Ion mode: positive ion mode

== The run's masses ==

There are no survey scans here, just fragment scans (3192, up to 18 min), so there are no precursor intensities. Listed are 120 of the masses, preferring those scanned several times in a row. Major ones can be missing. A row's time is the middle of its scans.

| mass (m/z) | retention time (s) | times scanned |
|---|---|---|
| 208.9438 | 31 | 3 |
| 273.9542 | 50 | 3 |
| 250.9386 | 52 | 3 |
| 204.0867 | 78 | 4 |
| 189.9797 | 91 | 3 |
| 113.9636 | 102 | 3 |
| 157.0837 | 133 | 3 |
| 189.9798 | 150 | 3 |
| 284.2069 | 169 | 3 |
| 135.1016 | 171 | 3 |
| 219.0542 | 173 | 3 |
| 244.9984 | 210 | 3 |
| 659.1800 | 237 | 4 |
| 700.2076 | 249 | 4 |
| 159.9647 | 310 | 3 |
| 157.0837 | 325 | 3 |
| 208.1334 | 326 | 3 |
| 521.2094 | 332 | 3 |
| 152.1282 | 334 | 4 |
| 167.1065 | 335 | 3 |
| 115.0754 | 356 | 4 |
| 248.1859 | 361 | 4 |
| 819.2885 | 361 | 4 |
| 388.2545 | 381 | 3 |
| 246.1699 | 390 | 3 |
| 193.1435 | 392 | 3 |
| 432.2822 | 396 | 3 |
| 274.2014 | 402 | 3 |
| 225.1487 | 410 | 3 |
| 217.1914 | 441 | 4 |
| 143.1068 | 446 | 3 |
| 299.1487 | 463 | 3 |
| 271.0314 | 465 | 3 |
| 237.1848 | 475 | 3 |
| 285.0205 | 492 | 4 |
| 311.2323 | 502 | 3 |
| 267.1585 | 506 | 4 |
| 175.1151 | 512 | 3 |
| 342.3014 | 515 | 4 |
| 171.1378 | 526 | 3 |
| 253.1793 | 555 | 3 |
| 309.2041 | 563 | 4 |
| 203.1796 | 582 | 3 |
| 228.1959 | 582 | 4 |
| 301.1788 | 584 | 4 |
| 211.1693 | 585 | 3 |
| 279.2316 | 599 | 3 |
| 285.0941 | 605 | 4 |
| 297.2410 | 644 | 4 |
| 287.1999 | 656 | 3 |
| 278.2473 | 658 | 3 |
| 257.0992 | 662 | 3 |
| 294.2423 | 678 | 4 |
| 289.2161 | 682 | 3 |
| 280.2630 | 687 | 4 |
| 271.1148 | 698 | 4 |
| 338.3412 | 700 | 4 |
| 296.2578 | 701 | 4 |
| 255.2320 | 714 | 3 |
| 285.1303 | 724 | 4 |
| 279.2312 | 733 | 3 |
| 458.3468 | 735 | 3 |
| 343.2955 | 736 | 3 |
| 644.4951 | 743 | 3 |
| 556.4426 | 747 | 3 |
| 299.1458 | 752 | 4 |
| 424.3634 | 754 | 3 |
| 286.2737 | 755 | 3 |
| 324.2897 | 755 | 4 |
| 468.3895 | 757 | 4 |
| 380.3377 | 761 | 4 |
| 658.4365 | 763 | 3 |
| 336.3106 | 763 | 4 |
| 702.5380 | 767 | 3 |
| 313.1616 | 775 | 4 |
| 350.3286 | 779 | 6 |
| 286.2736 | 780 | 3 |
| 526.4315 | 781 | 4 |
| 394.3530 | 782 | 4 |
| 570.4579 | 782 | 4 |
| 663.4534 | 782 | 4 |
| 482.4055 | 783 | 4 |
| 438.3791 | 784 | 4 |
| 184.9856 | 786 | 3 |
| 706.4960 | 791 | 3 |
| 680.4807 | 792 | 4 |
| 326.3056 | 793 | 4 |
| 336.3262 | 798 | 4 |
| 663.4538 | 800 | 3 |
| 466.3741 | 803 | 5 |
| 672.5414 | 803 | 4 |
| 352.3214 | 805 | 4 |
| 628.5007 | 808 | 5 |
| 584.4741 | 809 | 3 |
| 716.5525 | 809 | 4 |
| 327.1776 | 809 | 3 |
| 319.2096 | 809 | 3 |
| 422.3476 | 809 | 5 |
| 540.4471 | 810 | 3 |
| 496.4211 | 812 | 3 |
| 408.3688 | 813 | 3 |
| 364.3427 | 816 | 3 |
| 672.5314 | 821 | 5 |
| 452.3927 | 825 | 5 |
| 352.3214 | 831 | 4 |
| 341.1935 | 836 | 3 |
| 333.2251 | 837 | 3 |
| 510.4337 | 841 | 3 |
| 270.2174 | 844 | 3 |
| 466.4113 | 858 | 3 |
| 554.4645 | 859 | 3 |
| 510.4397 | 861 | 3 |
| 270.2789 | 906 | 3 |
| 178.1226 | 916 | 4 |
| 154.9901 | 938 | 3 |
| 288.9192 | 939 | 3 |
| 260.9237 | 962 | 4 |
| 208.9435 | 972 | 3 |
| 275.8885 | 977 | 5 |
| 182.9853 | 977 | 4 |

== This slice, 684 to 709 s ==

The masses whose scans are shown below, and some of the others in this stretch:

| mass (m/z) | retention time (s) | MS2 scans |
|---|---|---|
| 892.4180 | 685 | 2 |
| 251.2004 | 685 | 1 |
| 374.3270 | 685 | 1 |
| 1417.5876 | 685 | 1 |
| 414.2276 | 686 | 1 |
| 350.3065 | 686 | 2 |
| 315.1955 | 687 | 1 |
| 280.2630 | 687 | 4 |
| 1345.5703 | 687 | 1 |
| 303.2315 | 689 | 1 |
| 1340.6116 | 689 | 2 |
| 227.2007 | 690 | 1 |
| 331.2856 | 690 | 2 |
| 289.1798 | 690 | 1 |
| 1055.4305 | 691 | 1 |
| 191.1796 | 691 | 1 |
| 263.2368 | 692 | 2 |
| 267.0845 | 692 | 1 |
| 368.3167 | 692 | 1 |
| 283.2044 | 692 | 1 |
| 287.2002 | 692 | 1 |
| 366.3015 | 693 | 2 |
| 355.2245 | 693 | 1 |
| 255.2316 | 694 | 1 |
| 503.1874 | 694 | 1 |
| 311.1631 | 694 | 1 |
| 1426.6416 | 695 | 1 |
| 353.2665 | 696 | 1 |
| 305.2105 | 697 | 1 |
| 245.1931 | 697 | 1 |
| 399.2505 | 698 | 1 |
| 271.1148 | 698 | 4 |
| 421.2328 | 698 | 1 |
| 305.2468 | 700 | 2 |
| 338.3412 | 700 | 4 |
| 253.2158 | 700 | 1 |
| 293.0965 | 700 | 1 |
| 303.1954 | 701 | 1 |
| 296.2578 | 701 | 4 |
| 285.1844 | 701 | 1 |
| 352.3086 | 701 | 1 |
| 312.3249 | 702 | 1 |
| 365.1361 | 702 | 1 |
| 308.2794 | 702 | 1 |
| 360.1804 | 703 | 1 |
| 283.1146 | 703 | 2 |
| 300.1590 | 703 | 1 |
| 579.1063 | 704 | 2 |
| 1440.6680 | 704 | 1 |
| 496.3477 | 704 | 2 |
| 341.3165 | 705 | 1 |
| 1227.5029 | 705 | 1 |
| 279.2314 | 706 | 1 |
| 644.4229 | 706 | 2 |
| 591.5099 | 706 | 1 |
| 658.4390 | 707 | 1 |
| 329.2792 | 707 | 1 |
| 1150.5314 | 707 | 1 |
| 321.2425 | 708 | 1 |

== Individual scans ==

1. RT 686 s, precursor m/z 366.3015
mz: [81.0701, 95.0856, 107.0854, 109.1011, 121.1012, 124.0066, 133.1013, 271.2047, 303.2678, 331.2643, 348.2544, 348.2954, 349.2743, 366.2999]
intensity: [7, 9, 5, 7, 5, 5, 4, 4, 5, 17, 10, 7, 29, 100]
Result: The ion is C22H40NO3+. Estimated probability 1.00.

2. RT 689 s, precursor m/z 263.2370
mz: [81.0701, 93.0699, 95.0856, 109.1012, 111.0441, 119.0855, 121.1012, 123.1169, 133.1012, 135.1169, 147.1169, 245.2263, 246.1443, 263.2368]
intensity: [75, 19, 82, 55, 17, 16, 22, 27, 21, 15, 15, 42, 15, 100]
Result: The ion is C18H31O+. Estimated probability 1.00. Class: Fatty Acyls.

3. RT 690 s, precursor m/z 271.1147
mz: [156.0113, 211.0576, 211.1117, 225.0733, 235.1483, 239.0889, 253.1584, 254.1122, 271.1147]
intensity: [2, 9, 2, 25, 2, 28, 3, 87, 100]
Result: Precursor loses CH4O to 239.0889, C2H6O to 225.0733. Ranked ion formulas (unconfirmed): C17H19OS+ 0.78.

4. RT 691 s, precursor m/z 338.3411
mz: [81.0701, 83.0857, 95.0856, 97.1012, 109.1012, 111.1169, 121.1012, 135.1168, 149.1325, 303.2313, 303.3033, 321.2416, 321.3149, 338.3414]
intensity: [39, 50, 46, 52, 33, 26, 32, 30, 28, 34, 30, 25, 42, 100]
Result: Precursor loses NH3 to 321.3149, H2O + NH3 to 303.3033. C22H44NO+; most likely C22H43NO as [M+H]+. No structure assigned. Estimated probability 0.96.

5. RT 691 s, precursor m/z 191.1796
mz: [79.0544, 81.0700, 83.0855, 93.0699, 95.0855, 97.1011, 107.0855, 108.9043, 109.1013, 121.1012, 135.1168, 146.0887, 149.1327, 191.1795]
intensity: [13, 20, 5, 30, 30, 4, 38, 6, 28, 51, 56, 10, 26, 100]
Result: The ion is C14H23+. Estimated probability 1.00.

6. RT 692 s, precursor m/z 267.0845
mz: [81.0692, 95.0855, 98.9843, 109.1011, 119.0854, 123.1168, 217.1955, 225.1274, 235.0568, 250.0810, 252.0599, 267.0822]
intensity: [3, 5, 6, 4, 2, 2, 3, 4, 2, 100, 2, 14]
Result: Ranked ion formulas (unconfirmed): C17H15OS+ 0.48; C11H16NaO6+ 0.10.

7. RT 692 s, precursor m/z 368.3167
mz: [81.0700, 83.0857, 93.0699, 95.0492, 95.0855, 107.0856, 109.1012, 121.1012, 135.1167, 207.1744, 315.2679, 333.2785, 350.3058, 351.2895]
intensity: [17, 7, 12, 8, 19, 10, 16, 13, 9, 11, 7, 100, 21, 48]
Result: The ion is C22H42NO3+. Estimated probability 1.00.

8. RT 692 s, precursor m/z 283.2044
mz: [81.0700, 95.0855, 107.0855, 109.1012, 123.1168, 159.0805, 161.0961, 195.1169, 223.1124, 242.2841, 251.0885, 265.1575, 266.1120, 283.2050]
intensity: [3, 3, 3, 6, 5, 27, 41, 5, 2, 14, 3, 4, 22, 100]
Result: By mass alone: 123.1168 C9H15+, 109.1012 C8H13+, 107.0855 C8H11+, 95.0855 C7H11+, 81.0700 C6H9+.

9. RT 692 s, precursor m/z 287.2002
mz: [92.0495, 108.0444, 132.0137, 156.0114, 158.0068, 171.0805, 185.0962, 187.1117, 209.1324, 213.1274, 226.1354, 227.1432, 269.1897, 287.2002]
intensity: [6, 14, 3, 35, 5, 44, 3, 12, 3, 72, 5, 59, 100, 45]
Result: The ion is C19H27O2+. Estimated probability 1.00.

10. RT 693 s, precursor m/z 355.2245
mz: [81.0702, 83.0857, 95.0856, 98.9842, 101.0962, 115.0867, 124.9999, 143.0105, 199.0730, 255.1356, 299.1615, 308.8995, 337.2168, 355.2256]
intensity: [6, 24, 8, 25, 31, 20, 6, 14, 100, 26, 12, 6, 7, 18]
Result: Assigned product ions: 255.1356 C10H24O5P+, 199.0730 C6H16O5P+, 143.0105 C2H8O5P+, 101.0962 C6H13O+, 98.9842 H4O4P+, 83.0857 C6H11+. C16H36O6P+; most likely C16H35O6P as [M+H]+. No structure assigned. Estimated probability 0.97.
Candidates for C16H35O6P [M+H]+, with the chance of each: CCCCOCCOP(=O)(OCCCC)OCCOCCCC (in silico): 0.22 | none of these: 0.78

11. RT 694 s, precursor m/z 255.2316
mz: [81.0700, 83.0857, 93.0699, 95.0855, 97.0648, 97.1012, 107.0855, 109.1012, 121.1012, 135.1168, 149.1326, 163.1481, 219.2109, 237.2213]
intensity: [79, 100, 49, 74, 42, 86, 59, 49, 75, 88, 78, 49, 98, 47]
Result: Fragments: 219.2109 C16H27+, 83.0857 C6H11+. The ion is C16H31O2+. Estimated probability 1.00.

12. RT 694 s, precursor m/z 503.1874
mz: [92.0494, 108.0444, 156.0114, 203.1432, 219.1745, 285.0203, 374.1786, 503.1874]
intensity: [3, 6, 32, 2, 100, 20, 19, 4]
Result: Fragment formulas: 374.1786 C21H28NO3S+, 285.0203 C10H10ClN4O2S+, 219.1745 C15H23O+, 156.0114 C6H6NO2S+, 108.0444 C6H6NO+. Tentative composition C25H32ClN4O3S+. Estimated probability 0.66. Class: Benzene and substituted derivatives.
Candidates for C25H31ClN4O3S [M+H]+, with the chance of each: CC(C)(C)c1cc(CNc2ccc(S(=O)(=O)Nc3ccc(Cl)nn3)cc2)cc(C(C)(C)C)c1O (in silico): 0.14 | none of these: 0.86

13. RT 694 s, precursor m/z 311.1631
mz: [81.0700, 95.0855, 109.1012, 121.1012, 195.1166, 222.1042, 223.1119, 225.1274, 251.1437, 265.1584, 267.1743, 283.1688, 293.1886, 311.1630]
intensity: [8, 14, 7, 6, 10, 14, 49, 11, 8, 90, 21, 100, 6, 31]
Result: The ion is C20H23O3+. Estimated probability 0.97.

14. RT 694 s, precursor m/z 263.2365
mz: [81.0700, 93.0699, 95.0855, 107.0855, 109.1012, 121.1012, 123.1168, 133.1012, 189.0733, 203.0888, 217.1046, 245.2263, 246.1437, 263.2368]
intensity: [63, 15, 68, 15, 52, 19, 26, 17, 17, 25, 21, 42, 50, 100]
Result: Precursor loses H2O to 245.2263. The ion is C18H31O+. Estimated probability 1.00.

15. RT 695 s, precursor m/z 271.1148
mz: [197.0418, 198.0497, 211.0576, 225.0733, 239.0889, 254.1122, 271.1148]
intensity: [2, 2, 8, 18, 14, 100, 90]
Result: Precursor loses CH4O to 239.0889, C2H6O to 225.0733. Ranked ion formulas (unconfirmed): C17H19OS+ 0.74; C11H20NaO6+ 0.09. Assuming C17H19OS+: fragment formulas: 239.0889 C16H15S+, 225.0733 C15H13S+, 211.0576 C14H11S+.

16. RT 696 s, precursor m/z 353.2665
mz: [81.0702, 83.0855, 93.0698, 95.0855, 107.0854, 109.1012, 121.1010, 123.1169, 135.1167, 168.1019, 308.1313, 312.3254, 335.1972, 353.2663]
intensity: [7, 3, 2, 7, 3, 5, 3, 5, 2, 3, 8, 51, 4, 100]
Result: The ion is C19H38NaO4+. Another ion of the same compound would help confirm this.

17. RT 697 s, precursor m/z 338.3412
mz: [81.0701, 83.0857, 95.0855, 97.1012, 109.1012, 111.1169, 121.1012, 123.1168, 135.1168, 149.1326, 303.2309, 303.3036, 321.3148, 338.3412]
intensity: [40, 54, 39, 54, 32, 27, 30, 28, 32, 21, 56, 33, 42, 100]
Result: Precursor loses NH3 to 321.3148, H2O + NH3 to 303.3036. The ion is C22H44NO+. Estimated probability 1.00.

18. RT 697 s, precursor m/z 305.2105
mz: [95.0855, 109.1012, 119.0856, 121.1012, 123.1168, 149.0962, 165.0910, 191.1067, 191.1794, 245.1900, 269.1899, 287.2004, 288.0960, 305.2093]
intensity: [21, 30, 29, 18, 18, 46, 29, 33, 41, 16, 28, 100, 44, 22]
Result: Precursor loses H2O to 287.2004, 2 H2O to 269.1899, C2H4O2 to 245.1900. C19H29O3+; most likely C19H28O3 as [M+H]+. No structure assigned. Estimated probability 0.75.

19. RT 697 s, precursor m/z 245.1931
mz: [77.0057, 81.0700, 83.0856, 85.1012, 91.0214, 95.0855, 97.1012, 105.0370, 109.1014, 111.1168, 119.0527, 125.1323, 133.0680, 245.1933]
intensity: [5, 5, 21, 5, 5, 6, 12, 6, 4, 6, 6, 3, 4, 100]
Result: C14H29OS+; most likely C14H28OS as [M+H]+. No structure assigned. Estimated probability 0.89.

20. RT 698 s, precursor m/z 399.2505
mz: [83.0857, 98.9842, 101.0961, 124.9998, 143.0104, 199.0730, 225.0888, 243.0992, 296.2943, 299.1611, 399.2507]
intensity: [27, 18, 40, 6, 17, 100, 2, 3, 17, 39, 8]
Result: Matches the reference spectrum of Tri(butoxyethyl)phosphate. Formula C18H39O7P, ion [M+H]+, structure CCCCOCCOP(=O)(OCCOCCCC)OCCOCCCC.

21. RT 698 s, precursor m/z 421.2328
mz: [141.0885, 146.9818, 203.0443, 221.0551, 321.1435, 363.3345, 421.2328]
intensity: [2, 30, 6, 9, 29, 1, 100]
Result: Appears at about the same time as scan 20, and together they fit one molecule, C18H39O7P, as [M+H]+ there and [M+Na]+ here. That would make the ion C18H39NaO7P+.
Candidates for C18H39O7P [M+Na]+, with the chance of each: Tri(butoxyethyl)phosphate, CCCCOCCOP(=O)(OCCOCCCC)OCCOCCCC: 0.17 | none of these: 0.83

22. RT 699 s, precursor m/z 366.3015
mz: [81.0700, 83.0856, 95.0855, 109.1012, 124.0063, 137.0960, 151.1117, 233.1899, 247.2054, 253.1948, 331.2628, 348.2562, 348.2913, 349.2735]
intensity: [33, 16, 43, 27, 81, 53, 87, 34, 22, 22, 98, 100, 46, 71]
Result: Precursor loses NH3 to 349.2735, H2O to 348.2913. Fragment formulas: 349.2735 C22H37O3+, 331.2628 C22H35O2+, 151.1117 C10H15O+, 137.0960 C9H13O+. Tentative composition C22H40NO3+. Estimated probability 0.72.

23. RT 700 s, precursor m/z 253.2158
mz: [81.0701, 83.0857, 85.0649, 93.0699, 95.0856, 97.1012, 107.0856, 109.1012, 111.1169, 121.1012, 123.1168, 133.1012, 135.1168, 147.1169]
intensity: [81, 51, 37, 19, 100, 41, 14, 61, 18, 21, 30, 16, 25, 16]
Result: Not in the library, but it fragments like FA 20:2 offset by -56.0626 = -C4H8. Formula C16H28O2, [M+H]+. Likely change: C4H8 fewer (shorter chain).

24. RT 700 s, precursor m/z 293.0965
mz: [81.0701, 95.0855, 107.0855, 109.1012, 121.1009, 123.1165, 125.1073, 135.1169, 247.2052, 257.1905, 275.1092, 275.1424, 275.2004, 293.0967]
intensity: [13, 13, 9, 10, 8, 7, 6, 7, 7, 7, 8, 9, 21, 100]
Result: By mass alone: 121.1009 C9H13+, 109.1012 C8H13+, 107.0855 C8H11+, 95.0855 C7H11+, 81.0701 C6H9+.

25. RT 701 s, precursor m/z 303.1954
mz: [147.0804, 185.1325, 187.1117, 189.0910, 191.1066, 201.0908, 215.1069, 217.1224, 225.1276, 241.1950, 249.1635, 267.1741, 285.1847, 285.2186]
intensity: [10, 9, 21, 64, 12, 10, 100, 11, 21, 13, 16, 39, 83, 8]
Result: The ion is C19H27O3+. Estimated probability 1.00.

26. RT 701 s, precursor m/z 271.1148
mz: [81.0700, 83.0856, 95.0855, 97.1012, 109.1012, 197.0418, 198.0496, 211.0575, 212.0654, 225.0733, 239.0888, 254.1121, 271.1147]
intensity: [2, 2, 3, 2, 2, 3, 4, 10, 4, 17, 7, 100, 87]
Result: Precursor loses C2H6O to 225.0733. Ranked ion formulas (unconfirmed): C17H19OS+ 0.73. Assuming C17H19OS+: peaks explained: 239.0888 C16H15S+, 225.0733 C15H13S+, 211.0575 C14H11S+.

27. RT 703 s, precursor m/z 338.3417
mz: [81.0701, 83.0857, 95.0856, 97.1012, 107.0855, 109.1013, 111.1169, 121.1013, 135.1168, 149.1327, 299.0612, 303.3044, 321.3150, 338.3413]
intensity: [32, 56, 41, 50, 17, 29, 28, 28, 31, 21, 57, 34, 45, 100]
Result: Precursor loses NH3 to 321.3150, H2O + NH3 to 303.3044. The ion is C22H44NO+. Estimated probability 1.00.

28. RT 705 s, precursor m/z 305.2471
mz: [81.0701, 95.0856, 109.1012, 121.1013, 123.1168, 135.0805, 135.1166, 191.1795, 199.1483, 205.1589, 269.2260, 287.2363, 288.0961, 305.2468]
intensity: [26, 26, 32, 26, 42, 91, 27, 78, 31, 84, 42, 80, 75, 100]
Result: C20H33O2+; most likely C20H32O2 as [M+H]+. No structure assigned. Estimated probability 0.72.

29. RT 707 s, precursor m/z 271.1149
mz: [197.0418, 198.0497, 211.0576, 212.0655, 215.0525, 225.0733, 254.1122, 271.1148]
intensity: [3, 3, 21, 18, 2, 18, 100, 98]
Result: Precursor loses C2H6O to 225.0733. Ranked ion formulas (unconfirmed): C17H19OS+ 0.82; C11H20NaO6+ 0.09.

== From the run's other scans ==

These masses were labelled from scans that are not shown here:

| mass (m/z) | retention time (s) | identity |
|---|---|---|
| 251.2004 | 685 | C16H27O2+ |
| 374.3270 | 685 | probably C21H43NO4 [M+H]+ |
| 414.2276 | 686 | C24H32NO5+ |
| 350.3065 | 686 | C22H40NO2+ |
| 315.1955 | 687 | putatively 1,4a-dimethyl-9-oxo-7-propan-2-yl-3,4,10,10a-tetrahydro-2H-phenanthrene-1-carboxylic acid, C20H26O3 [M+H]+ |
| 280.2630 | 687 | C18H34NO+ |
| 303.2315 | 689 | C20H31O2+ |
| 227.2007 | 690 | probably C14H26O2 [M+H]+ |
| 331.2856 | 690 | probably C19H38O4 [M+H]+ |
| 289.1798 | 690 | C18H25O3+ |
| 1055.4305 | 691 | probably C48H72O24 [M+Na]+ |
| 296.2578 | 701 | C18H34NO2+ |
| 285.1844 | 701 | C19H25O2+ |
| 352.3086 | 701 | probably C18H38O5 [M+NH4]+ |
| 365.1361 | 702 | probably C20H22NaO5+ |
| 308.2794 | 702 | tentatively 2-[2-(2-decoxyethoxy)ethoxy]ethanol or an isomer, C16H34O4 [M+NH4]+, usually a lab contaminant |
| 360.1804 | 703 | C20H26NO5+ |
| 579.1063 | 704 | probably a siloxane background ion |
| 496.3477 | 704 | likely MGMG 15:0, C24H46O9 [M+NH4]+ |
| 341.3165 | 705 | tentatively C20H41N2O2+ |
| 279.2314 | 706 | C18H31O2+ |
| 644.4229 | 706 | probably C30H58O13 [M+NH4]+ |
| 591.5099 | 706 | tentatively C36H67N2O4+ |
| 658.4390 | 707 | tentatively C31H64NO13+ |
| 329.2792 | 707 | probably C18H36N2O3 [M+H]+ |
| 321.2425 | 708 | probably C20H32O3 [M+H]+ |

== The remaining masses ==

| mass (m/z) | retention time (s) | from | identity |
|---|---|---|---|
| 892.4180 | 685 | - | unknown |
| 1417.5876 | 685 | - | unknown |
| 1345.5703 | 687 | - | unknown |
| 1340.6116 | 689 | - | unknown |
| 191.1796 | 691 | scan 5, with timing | probably [M+H-2H2O]+ of the molecule that gives 227.2007 (C14H26O2) |
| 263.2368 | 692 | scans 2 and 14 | C18H31O+ |
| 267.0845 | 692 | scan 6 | unknown |
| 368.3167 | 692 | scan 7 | C22H42NO3+ |
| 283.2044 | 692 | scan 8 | unknown |
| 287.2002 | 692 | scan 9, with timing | probably [M+H-H2O]+ of the molecule that gives 305.2105 (C19H28O3) |
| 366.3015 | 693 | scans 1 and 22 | C22H40NO3+ |
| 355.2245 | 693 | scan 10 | probably C16H35O6P [M+H]+ |
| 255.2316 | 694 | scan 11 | C16H31O2+ |
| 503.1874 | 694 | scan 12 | tentatively C25H32ClN4O3S+ |
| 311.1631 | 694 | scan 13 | C20H23O3+ |
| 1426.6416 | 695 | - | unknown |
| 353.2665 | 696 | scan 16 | probably C19H38NaO4+ |
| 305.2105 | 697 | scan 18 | probably C19H28O3 [M+H]+ |
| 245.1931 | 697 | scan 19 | probably C14H28OS [M+H]+ |
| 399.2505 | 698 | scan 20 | putatively Tri(butoxyethyl)phosphate, C18H39O7P [M+H]+, usually a lab contaminant |
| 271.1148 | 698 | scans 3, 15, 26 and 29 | unknown |
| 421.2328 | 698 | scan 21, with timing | probably [M+Na]+ of the molecule that gives 399.2505 (putatively Tri(butoxyethyl)phosphate), usually a lab contaminant |
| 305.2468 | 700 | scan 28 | probably C20H32O2 [M+H]+ |
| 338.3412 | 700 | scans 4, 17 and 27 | probably C22H43NO [M+H]+ |
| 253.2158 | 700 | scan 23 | probably C16H28O2 [M+H]+ |
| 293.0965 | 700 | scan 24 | unknown |
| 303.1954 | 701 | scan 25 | C19H27O3+ |
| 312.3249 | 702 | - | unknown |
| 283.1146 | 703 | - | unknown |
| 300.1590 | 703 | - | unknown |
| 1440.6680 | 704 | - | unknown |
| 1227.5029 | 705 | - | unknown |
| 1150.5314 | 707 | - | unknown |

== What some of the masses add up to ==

- At 690 s, 2 masses probably come from one molecule, C14H26O2: 227.2007 [M+H]+ and 191.1796 [M+H-2H2O]+.
- At 697 s, 2 masses probably come from one molecule, C19H28O3: 305.2105 [M+H]+ and 287.2002 [M+H-H2O]+.
- At 698 s, 2 masses probably come from one molecule, putatively Tri(butoxyethyl)phosphate (C18H39O7P), usually a lab contaminant: 399.2505 [M+H]+ and 421.2328 [M+Na]+.